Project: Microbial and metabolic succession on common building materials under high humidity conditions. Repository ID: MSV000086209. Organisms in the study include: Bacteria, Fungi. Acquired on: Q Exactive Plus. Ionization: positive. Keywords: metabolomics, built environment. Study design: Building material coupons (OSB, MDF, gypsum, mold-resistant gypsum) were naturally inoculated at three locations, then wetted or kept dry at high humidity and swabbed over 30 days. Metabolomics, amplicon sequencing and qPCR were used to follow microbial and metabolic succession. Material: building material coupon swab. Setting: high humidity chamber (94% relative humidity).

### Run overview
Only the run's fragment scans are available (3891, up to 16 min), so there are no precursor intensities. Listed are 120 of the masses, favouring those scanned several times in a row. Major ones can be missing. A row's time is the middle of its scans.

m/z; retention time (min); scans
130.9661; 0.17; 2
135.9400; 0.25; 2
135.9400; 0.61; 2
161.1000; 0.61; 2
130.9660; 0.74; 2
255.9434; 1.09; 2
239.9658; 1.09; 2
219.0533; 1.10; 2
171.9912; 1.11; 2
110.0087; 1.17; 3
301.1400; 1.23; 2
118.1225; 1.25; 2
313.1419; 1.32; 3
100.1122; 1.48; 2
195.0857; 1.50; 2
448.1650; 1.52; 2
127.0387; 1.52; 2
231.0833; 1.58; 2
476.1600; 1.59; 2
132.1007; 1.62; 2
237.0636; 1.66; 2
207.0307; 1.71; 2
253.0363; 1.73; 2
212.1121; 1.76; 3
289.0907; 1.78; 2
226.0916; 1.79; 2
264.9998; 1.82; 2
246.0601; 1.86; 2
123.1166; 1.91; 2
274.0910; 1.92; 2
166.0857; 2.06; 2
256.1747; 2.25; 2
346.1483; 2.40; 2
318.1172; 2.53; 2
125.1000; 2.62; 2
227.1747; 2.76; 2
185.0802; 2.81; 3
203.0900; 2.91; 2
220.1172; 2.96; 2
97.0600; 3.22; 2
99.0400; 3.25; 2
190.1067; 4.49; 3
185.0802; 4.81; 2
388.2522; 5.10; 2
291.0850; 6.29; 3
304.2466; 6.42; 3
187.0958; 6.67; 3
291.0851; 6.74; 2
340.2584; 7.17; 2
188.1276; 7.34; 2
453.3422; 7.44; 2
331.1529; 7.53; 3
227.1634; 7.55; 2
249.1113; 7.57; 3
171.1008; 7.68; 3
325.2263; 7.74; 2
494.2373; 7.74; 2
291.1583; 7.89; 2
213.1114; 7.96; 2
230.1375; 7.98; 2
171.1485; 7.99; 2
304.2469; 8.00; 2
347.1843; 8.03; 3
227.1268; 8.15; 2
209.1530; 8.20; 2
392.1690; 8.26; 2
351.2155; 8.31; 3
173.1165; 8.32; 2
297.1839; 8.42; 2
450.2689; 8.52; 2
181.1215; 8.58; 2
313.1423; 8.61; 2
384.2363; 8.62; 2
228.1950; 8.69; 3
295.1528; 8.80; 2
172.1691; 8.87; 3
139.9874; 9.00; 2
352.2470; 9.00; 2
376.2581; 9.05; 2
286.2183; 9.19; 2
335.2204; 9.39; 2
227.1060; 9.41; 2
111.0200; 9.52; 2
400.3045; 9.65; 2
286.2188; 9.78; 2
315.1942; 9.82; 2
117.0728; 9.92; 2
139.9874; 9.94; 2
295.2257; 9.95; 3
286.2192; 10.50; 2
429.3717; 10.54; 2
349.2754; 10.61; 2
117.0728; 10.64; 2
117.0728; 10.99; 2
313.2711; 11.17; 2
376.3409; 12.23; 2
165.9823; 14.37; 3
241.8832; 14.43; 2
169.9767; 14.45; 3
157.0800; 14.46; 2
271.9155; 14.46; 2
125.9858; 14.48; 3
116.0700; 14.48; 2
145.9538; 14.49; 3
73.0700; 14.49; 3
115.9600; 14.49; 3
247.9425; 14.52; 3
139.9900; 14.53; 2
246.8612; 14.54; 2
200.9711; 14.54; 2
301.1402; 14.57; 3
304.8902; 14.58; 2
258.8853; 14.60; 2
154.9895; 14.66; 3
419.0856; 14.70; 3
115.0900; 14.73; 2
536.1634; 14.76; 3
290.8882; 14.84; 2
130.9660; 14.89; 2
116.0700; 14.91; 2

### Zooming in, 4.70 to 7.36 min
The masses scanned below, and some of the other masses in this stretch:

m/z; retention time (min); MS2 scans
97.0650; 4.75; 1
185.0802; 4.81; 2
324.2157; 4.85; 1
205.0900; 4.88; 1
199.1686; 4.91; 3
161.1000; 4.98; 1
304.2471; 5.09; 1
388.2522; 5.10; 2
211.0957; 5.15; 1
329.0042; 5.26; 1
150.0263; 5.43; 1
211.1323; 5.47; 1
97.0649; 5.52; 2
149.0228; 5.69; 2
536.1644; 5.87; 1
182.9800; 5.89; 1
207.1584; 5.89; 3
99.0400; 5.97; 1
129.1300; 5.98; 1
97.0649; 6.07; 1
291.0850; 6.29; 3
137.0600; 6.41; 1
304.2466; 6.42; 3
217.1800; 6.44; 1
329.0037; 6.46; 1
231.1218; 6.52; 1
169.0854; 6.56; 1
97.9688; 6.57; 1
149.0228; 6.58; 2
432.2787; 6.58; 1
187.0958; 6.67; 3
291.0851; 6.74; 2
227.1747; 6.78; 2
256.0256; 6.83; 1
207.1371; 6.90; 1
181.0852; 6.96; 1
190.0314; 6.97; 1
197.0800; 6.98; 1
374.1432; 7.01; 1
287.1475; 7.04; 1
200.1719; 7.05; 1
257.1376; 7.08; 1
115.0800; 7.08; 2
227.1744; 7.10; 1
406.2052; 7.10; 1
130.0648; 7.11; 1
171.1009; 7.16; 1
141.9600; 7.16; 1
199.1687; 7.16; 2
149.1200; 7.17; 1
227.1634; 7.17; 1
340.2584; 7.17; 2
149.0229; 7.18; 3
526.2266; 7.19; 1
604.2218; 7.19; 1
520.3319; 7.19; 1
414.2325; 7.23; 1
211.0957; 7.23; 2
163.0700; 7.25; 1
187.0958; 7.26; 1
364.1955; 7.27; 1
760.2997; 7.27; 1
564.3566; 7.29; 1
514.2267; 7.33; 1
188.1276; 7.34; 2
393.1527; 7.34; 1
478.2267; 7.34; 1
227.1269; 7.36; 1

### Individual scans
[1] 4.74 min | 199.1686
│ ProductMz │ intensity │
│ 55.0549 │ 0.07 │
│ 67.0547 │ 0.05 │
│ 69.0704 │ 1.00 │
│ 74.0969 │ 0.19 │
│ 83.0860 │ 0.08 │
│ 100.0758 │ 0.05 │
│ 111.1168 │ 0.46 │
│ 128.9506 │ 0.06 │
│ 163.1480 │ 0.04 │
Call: Ion formula C12H23O2+; adduct and structure open. Estimated probability 1.00.
Annotated peaks:
  m/z 55.0549 C4H7+
  m/z 67.0547 C5H7+
  m/z 69.0704 C5H9+
  m/z 83.0860 C6H11+
  m/z 111.1168 C8H15+ loss of C4H8O2
  m/z 163.1480 C12H19+ loss of 2 H2O

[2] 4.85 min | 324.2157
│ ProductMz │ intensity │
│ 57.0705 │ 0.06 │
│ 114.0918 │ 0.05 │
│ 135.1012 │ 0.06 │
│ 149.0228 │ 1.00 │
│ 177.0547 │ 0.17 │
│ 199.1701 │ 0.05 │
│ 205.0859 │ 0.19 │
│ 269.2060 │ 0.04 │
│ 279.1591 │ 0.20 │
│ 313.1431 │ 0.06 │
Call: Likely formula C18H26O4 ([M+NH4]+, ion C18H30NO4+). Estimated probability 0.93.
Annotated peaks:
  m/z 57.0705 C4H9+
  m/z 135.1012 C6H15O3+
  m/z 149.0228 C8H5O3+
  m/z 177.0547 C10H9O3+
  m/z 199.1701 C12H23O2+
  m/z 279.1591 C16H23O4+ loss of C2H7N

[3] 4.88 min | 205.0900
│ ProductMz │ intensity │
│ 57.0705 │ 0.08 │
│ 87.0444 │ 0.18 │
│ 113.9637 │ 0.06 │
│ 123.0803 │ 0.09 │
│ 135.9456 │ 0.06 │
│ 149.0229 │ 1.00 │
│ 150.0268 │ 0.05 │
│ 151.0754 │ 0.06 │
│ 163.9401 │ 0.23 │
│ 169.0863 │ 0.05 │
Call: Fragments with one fitting formula: 87.0444 C4H7O2+, 57.0705 C4H9+.

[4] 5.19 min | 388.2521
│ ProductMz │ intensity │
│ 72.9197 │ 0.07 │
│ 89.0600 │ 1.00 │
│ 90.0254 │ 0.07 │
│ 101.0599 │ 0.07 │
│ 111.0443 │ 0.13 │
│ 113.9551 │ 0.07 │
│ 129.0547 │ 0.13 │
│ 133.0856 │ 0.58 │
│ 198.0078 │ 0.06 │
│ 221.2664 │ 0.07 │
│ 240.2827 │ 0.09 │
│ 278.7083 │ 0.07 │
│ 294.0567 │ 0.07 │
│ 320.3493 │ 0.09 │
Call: Likely Octaethylene glycol, OCCOCCOCCOCCOCCOCCOCCOCCO or a close isomer (C16H34O9, [M+NH4]+). Estimated probability 0.80.
Annotated peaks:
  m/z 89.0600 C4H9O2+
  m/z 101.0599 C5H9O2+
  m/z 111.0443 C6H7O2+
  m/z 129.0547 C6H9O3+
  m/z 133.0856 C6H13O3+
Chance of each structure for C16H34O9 [M+NH4]+:
  Octaethylene glycol, OCCOCCOCCOCCOCCOCCOCCOCCO 33%
  not listed 67%

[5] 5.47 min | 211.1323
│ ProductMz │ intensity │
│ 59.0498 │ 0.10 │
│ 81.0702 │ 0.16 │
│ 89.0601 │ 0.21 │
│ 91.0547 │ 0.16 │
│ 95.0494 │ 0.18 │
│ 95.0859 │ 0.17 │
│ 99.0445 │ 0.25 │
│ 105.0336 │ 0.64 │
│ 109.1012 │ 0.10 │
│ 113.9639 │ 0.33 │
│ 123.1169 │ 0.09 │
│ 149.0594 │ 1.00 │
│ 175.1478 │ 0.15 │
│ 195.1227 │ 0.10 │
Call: Likely formula C12H18O3 ([M+H]+, ion C12H19O3+). Estimated probability 0.90.
Annotated peaks:
  m/z 59.0498 C3H7O+
  m/z 81.0702 C6H9+
  m/z 91.0547 C7H7+
  m/z 95.0494 C6H7O+
  m/z 95.0859 C7H11+
  m/z 99.0445 C5H7O2+
  m/z 105.0336 C7H5O+
  m/z 109.1012 C8H13+
  m/z 123.1169 C9H15+ loss of C3H4O3
  m/z 149.0594 C9H9O2+

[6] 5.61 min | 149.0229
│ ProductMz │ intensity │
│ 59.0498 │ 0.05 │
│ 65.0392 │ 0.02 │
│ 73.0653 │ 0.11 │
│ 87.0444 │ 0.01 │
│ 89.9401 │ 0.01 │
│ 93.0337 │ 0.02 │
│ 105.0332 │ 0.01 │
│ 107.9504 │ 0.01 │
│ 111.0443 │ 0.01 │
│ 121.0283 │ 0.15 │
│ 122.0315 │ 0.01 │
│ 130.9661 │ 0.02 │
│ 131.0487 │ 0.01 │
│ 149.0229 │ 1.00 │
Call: Ion formula C8H5O3+; adduct and structure open. Estimated probability 1.00.
Annotated peaks:
  m/z 65.0392 C5H5+ loss of C3O3
  m/z 93.0337 C6H5O+ loss of C2O2
  m/z 105.0332 C7H5O+ loss of CO2
  m/z 121.0283 C7H5O2+ loss of CO
  m/z 149.0229 C8H5O3+ (precursor)

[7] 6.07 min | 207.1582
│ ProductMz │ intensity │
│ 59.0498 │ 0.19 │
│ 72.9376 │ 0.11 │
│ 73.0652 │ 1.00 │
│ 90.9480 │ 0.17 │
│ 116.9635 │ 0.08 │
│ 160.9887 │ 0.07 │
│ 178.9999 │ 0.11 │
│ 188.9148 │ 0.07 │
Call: Likely formula C10H22O4 ([M+H]+, ion C10H23O4+). Estimated probability 0.97.
Annotated peaks:
  m/z 59.0498 C3H7O+
  m/z 73.0652 C4H9O+
Chance of each structure for C10H22O4 [M+H]+:
  COCC(C)OCC(C)OCC(C)O 42%
  2-[2-(2-methoxypropoxy)propoxy]propan-1-ol, COC(C)COC(C)COC(C)CO 8%
  1-[2-(2-methoxypropoxy)propoxy]propan-2-ol, COC(C)COC(C)COCC(C)O 4%
  1-[2-(1-methoxypropan-2-yloxy)propoxy]propan-2-ol, COCC(C)OC(C)COCC(C)O 3%
  1-[1-(2-methoxypropoxy)propan-2-yloxy]propan-2-ol, COC(C)COCC(C)OCC(C)O 3%
  not listed 40%

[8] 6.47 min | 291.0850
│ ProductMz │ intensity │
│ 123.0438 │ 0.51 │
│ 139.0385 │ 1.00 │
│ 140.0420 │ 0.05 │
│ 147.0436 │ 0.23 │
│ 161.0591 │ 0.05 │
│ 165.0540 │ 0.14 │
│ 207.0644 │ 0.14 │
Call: [M+H]+ of epicatechin (C15H14O6); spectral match. Oc1cc(O)c2c(c1)OC(c1ccc(O)c(O)c1)C(O)C2 The isomer 3`,4,4`,5,7-Pentahydroxyflavan (Oc1cc(O)c2c(c1)OC(c1ccc(O)c(O)c1)CC2O) fits about as well.
Annotated peaks:
  m/z 123.0438 C7H7O2+
  m/z 139.0385 C7H7O3+
  m/z 147.0436 C9H7O2+
  m/z 161.0591 C10H9O2+
  m/z 165.0540 C9H9O3+
  m/z 207.0644 C11H11O4+ loss of C4H4O2

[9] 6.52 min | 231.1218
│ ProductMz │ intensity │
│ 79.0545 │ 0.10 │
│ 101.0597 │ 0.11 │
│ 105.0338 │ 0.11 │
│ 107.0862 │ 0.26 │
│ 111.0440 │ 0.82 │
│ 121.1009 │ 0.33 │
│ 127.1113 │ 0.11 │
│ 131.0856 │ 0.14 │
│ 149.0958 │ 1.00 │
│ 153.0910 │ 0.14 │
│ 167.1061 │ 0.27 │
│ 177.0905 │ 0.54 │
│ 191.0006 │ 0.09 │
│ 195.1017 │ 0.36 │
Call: Likely formula C11H18O5 ([M+H]+, ion C11H19O5+). Estimated probability 0.90.
Annotated peaks:
  m/z 79.0545 C6H7+
  m/z 101.0597 C5H9O2+
  m/z 105.0338 C7H5O+
  m/z 107.0862 C8H11+
  m/z 111.0440 C6H7O2+
  m/z 121.1009 C9H13+
  m/z 127.1113 C8H15O+
  m/z 131.0856 C10H11+
  m/z 149.0958 C10H13O+
  m/z 153.0910 C9H13O2+ loss of C2H6O3
  m/z 167.1061 C10H15O2+ loss of CH2O2 + H2O
  m/z 177.0905 C11H13O2+ loss of 3 H2O
  m/z 195.1017 C11H15O3+ loss of 2 H2O
Chance of each structure for C11H18O5 [M+H]+:
  6-oxoundecanedioic acid, O=C(O)CCCCC(=O)CCCCC(=O)O 19%
  not listed 81%

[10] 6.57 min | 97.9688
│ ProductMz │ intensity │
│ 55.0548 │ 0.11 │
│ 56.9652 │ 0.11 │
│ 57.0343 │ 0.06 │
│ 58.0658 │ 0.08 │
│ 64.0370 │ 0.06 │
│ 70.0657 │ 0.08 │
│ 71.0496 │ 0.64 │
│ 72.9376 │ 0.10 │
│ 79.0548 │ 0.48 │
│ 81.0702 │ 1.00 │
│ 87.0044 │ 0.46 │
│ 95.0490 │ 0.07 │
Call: Unassigned.

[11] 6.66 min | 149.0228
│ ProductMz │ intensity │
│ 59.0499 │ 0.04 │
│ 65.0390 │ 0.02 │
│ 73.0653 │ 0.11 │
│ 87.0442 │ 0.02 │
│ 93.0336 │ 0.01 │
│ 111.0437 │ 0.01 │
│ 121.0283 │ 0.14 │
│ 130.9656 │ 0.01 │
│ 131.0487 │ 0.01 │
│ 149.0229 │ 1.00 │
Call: Ion formula C8H5O3+; adduct and structure open. May be an in-source fragment. Estimated probability 1.00.
Annotated peaks:
  m/z 65.0390 C5H5+ loss of C3O3
  m/z 93.0336 C6H5O+ loss of C2O2
  m/z 121.0283 C7H5O2+ loss of CO
  m/z 149.0229 C8H5O3+ (precursor)

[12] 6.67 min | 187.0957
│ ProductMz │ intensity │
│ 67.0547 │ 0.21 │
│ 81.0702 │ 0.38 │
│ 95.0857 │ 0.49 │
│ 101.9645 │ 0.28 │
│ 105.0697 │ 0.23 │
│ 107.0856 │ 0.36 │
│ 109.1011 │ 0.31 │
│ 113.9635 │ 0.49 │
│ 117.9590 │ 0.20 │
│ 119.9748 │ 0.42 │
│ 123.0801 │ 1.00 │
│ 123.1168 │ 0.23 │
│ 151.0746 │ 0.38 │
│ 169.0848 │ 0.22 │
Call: Likely formula C9H14O4 ([M+H]+, ion C9H15O4+). Estimated probability 0.94.
Annotated peaks:
  m/z 67.0547 C5H7+
  m/z 81.0702 C6H9+
  m/z 95.0857 C7H11+ loss of C2H4O4
  m/z 105.0697 C8H9+
  m/z 107.0856 C8H11+ loss of CH4O4
  m/z 109.1011 C8H13+ loss of CH2O4
  m/z 123.0801 C8H11O+ loss of CH2O2 + H2O
  m/z 151.0746 C9H11O2+ loss of 2 H2O
  m/z 169.0848 C9H13O3+ loss of H2O

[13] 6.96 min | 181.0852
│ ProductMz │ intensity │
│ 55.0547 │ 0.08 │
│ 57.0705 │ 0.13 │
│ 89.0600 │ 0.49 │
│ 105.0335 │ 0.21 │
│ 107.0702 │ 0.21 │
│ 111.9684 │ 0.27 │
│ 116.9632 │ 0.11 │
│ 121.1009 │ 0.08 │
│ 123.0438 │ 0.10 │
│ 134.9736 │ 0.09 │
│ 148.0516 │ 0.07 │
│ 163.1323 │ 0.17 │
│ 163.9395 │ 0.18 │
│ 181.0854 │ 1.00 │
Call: Likely formula C10H12O3 ([M+H]+, ion C10H13O3+). Estimated probability 0.96.
Annotated peaks:
  m/z 55.0547 C4H7+
  m/z 57.0705 C4H9+
  m/z 89.0600 C4H9O2+ loss of C6H4O
  m/z 105.0335 C7H5O+ loss of C3H8O2
  m/z 123.0438 C7H7O2+ loss of C3H6O
  m/z 148.0516 C9H8O2+•
  m/z 181.0854 C10H13O3+ (precursor)

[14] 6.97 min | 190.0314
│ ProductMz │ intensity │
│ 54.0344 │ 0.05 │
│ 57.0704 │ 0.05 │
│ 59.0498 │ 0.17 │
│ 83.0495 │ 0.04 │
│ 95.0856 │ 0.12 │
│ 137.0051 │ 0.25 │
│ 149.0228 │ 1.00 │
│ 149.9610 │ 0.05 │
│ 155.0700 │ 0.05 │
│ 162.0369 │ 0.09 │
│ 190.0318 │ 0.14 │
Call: Ion formula probably C10H8NOS+. The call may need more than this one scan. Some main peaks are unassigned, so the spectrum may be mixed.

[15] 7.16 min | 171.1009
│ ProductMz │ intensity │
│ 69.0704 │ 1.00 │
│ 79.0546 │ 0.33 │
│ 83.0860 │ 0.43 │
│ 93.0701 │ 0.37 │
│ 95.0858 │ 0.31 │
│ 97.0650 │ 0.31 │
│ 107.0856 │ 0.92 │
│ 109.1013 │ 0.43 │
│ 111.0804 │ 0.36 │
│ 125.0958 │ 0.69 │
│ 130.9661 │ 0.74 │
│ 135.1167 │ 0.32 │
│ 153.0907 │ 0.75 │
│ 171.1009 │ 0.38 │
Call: Likely formula C9H14O3 ([M+H]+, ion C9H15O3+). A better scan would help confirm this. Estimated probability 0.90.
Annotated peaks:
  m/z 69.0704 C5H9+
  m/z 79.0546 C6H7+ loss of C3H8O3
  m/z 83.0860 C6H11+ loss of C3H4O3
  m/z 93.0701 C7H9+ loss of C2H6O3
  m/z 95.0858 C7H11+ loss of C2H4O3
  m/z 97.0650 C6H9O+ loss of C3H6O2
  m/z 107.0856 C8H11+ loss of CH2O2 + H2O
  m/z 109.1013 C8H13+ loss of CH2O3
  m/z 111.0804 C7H11O+ loss of C2H4O2
  m/z 125.0958 C8H13O+ loss of CH2O2
  m/z 153.0907 C9H13O2+ loss of H2O
  m/z 171.1009 C9H15O3+ (precursor)
Chance of each structure for C9H14O3 [M+H]+:
  4-hydroxybut-2-enyl 2-methylbut-2-enoate, CC=C(C)C(=O)OCC=CCO 18%
  Myrotheciumone A, CC1C2CC(=O)OC2CC1(C)O 4%
  not listed 78%

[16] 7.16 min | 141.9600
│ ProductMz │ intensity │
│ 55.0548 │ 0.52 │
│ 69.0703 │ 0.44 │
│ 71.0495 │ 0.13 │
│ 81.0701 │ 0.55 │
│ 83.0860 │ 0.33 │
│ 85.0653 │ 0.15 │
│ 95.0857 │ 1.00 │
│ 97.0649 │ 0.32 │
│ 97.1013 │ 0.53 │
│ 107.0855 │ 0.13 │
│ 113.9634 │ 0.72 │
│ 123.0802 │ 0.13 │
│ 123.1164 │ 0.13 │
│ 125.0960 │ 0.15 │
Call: Unassigned.

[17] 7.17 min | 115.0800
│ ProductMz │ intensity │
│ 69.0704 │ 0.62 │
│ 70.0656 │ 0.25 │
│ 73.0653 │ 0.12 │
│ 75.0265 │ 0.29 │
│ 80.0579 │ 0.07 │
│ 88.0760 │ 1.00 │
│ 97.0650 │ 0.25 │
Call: Unknown.

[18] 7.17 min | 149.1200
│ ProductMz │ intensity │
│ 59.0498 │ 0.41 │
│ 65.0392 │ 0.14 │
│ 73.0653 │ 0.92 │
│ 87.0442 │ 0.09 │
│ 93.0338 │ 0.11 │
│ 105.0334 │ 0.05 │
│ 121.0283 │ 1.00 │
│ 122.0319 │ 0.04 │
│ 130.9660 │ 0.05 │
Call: Unknown.

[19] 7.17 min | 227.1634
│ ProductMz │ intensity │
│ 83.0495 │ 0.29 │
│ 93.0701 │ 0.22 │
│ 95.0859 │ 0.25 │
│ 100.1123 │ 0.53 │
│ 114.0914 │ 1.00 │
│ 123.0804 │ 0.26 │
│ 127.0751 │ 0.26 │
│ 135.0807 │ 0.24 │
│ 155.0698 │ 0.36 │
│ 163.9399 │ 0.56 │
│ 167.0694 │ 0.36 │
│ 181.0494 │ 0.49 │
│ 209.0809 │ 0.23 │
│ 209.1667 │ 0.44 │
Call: Likely formula C13H22O3 ([M+H]+, ion C13H23O3+). Some main peaks are unassigned, so the spectrum may be mixed.

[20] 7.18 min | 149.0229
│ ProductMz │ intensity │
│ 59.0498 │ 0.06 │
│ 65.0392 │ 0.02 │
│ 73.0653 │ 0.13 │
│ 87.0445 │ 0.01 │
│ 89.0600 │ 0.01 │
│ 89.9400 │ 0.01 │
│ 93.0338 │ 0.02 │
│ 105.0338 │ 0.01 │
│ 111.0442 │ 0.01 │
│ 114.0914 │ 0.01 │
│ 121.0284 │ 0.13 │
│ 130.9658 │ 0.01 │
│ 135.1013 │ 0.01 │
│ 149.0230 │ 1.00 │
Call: Ion formula C8H5O3+; adduct and structure open. May be an in-source fragment.

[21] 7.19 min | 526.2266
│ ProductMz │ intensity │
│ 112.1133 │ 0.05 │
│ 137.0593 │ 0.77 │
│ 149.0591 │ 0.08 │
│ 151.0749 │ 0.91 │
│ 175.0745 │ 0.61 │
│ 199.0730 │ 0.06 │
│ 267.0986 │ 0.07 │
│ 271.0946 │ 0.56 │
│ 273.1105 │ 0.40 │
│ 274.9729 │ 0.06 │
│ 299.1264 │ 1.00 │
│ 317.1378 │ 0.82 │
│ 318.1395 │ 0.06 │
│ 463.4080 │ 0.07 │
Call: [M+NH4]+ of C25H32O11; a weak lead is 4,7'-Epoxy-3'-methoxy-4',5,9,9'-lignanetetrol 9'-glucoside, COc1cc(C2Oc3c(O)cc(CCCO)cc3C2COC2OC(CO)C(O)C(O)C2O)ccc1O or something close to it. Estimated probability 0.52. Likely class: 2-arylbenzofuran flavonoids.
Annotated peaks:
  m/z 137.0593 C8H9O2+
  m/z 149.0591 C9H9O2+
  m/z 151.0749 C9H11O2+
  m/z 175.0745 C11H11O2+
  m/z 273.1105 C16H17O4+
  m/z 299.1264 C18H19O4+
  m/z 317.1378 C18H21O5+
Chance of each structure for C25H32O11 [M+NH4]+:
  4,7'-Epoxy-3'-methoxy-4',5,9,9'-lignanetetrol 9'-glucoside, COc1cc(C2Oc3c(O)cc(CCCO)cc3C2COC2OC(CO)C(O)C(O)C2O)ccc1O 28%
  Massonianoside D, COc1cc(C2Oc3c(O)cc(CCCO)cc3C2CO)ccc1OC1OC(CO)C(O)C(O)C1O 4%
  not listed 68%

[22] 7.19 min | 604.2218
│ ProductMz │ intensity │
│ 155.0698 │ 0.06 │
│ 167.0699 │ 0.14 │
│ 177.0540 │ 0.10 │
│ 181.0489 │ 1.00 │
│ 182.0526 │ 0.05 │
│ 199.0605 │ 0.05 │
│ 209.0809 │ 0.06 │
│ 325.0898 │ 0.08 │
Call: Likely formula C26H34O15 ([M+NH4]+, ion C26H38NO15+). Estimated probability 0.99.
Annotated peaks:
  m/z 155.0698 C8H11O3+
  m/z 167.0699 C9H11O3+
  m/z 177.0540 C10H9O3+
  m/z 181.0489 C9H9O4+
  m/z 199.0605 C9H11O5+
  m/z 209.0809 C11H13O4+
  m/z 325.0898 C15H17O8+
Chance of each structure for C26H34O15 [M+NH4]+:
  COc1cc(C(=O)OCC2OC(OC(CO)C(O)c3cc(OC)c(O)c(OC)c3)C(O)C(O)C2O)cc(OC)c1O 45%
  COc1cc(C(=O)OCC2OC(Oc3c(OC)cc(C(O)C(O)CO)cc3OC)C(O)C(O)C2O)cc(OC)c1O (in silico) 10%
  not listed 45%

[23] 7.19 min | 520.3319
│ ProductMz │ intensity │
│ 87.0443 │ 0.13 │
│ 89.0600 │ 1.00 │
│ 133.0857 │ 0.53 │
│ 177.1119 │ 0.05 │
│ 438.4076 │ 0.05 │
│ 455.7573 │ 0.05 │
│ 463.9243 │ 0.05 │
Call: [M+NH4]+ of undecaethylene glycol (C22H46O12); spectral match. OCCOCCOCCOCCOCCOCCOCCOCCOCCOCCOCCO.
Annotated peaks:
  m/z 87.0443 C4H7O2+
  m/z 89.0600 C4H9O2+ (*CCOCCO)
  m/z 133.0857 C6H13O3+ (*CCOCCOCCO)
  m/z 177.1119 C8H17O4+ (*CCOCCOCCOCCO)

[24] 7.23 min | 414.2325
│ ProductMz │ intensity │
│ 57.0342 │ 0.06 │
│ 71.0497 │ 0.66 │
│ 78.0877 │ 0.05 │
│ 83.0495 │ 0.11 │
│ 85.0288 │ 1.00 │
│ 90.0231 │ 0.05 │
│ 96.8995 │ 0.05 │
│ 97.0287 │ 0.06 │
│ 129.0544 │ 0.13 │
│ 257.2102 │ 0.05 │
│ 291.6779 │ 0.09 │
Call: Likely formula C17H32O10 ([M+NH4]+, ion C17H36NO10+). Estimated probability 0.97.
Annotated peaks:
  m/z 57.0342 C3H5O+
  m/z 71.0497 C4H7O+
  m/z 83.0495 C5H7O+
  m/z 85.0288 C4H5O2+
  m/z 97.0287 C5H5O2+
  m/z 129.0544 C6H9O3+
  m/z 257.2102 C15H29O3+

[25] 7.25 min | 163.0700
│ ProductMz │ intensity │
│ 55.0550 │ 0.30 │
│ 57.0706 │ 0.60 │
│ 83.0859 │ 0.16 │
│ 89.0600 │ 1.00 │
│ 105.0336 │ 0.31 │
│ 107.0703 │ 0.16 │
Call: Fragments with one fitting formula: 107.0703 C4H11O3+, 89.0600 C4H9O2+. Possible markers: 89.0600 (polyethylene glycol unit).

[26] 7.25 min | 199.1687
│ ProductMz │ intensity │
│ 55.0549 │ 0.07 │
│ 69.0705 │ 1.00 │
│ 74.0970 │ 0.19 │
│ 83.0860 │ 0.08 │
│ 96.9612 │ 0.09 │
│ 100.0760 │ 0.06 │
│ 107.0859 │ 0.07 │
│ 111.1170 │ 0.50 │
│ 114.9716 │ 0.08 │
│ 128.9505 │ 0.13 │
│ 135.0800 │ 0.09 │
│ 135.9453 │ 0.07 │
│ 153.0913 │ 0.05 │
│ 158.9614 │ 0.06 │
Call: Likely formula C12H22O2 ([M+H]+, ion C12H23O2+). Estimated probability 0.88.
Annotated peaks:
  m/z 55.0549 C4H7+
  m/z 69.0705 C5H9+
  m/z 83.0860 C6H11+
  m/z 107.0859 C8H11+
  m/z 111.1170 C8H15+ loss of C4H8O2

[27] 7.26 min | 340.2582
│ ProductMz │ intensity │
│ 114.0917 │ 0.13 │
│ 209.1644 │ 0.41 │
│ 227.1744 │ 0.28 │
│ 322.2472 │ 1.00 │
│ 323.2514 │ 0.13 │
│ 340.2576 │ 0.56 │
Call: [M+H]+ of C18H33N3O3, probably O=C1CCCCCNC(=O)CCCCCNC(=O)CCCCCN1. Estimated probability 0.75.
Annotated peaks:
  m/z 114.0917 C6H12NO+
  m/z 209.1644 C12H21N2O+
  m/z 227.1744 C12H23N2O2+
  m/z 322.2472 C18H32N3O2+ loss of H2O
  m/z 340.2576 C18H34N3O3+ (precursor)
Chance of each structure for C18H33N3O3 [M+H]+:
  O=C1CCCCCNC(=O)CCCCCNC(=O)CCCCCN1 75%
  not listed 25%

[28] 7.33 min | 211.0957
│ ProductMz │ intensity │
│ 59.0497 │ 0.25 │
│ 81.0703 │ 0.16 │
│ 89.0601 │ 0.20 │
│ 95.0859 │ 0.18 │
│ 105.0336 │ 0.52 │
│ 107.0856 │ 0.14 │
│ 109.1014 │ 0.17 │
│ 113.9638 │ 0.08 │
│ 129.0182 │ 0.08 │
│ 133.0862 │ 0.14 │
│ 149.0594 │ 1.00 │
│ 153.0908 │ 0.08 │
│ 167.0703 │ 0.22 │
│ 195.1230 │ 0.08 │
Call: Ion formula C11H15O4+; adduct and structure open. Estimated probability 1.00.
Annotated peaks:
  m/z 59.0497 C3H7O+
  m/z 81.0703 C6H9+
  m/z 89.0601 C4H9O2+
  m/z 95.0859 C7H11+
  m/z 105.0336 C7H5O+
  m/z 107.0856 C8H11+
  m/z 109.1014 C8H13+
  m/z 129.0182 C5H5O4+ loss of C6H10
  m/z 149.0594 C9H9O2+ loss of C2H6O2
  m/z 153.0908 C9H13O2+ loss of C2H2O2
  m/z 167.0703 C9H11O3+ loss of C2H4O

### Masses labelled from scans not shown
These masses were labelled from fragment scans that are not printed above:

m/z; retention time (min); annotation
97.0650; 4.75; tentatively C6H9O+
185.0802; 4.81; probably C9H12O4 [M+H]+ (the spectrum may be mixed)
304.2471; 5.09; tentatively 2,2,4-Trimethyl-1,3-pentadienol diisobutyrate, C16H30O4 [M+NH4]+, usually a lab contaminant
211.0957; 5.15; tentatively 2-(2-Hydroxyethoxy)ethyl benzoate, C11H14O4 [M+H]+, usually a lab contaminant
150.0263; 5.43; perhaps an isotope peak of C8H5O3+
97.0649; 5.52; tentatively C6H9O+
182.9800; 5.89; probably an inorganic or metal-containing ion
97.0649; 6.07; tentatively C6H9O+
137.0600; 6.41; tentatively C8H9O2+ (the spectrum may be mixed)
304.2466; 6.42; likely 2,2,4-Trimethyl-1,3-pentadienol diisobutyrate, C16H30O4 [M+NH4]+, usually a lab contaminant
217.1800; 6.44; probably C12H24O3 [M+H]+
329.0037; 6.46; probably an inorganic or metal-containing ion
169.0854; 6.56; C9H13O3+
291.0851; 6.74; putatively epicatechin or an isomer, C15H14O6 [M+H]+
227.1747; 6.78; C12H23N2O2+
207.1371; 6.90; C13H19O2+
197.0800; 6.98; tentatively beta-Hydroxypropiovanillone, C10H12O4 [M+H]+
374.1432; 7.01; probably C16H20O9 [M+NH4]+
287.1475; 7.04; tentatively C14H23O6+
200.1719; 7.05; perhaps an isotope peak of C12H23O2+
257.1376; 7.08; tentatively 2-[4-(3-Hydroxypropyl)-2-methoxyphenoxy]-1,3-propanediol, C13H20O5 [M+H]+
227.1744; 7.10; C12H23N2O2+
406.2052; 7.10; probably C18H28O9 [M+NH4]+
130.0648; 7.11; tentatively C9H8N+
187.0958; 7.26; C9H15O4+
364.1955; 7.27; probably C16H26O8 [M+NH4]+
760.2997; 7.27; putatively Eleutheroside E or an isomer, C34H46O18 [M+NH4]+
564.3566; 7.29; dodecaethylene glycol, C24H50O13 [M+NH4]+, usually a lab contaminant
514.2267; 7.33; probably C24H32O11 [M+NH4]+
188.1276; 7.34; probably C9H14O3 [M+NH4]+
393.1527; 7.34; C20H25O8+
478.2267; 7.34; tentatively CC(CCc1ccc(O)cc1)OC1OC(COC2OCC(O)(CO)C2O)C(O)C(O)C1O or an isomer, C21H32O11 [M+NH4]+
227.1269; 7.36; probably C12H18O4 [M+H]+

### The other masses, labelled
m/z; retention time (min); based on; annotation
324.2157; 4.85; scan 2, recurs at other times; probably C18H26O4 [M+NH4]+ (perhaps background, or a peak's tail)
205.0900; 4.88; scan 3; unlabelled
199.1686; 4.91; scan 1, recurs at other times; C12H23O2+ (perhaps background, or a peak's tail)
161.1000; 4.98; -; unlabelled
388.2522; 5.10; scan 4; likely Octaethylene glycol or an isomer, C16H34O9 [M+NH4]+, usually a lab contaminant
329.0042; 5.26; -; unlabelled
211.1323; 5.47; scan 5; probably C12H18O3 [M+H]+
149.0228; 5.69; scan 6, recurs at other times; C8H5O3+ (perhaps background, or a peak's tail)
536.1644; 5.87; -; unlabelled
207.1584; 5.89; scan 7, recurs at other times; probably C10H22O4 [M+H]+ (perhaps background, or a peak's tail)
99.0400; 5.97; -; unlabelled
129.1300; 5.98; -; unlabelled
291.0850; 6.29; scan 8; putatively epicatechin or an isomer, C15H14O6 [M+H]+
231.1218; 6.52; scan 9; probably C11H18O5 [M+H]+
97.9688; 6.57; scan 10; unlabelled
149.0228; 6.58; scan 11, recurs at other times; C8H5O3+ (perhaps background, or a peak's tail)
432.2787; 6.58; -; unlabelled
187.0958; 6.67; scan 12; probably C9H14O4 [M+H]+
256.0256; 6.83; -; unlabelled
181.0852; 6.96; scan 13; probably C10H12O3 [M+H]+
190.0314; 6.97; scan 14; tentatively C10H8NOS+ (the spectrum may be mixed)
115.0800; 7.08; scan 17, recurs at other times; unlabelled (perhaps background, or a peak's tail)
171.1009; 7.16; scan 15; probably C9H14O3 [M+H]+
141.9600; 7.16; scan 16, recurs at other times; unlabelled (perhaps background, or a peak's tail)
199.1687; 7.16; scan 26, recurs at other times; probably C12H22O2 [M+H]+ (perhaps background, or a peak's tail)
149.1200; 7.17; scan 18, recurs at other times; unlabelled (perhaps background, or a peak's tail)
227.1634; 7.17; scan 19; probably C13H22O3 [M+H]+ (the spectrum may be mixed)
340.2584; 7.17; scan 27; likely O=C1CCCCCNC(=O)CCCCCNC(=O)CCCCCN1, C18H33N3O3 [M+H]+, usually a lab contaminant
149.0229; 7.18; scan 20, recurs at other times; probably C8H5O3+ (perhaps background, or a peak's tail)
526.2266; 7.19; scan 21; tentatively 4,7'-Epoxy-3'-methoxy-4',5,9,9'-lignanetetrol 9'-glucoside or an isomer, C25H32O11 [M+NH4]+
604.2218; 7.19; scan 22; probably C26H34O15 [M+NH4]+
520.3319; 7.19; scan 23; putatively undecaethylene glycol, C22H46O12 [M+NH4]+, usually a lab contaminant
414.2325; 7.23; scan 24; probably C17H32O10 [M+NH4]+
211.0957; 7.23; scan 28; C11H15O4+
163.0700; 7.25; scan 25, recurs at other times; unlabelled (perhaps background, or a peak's tail)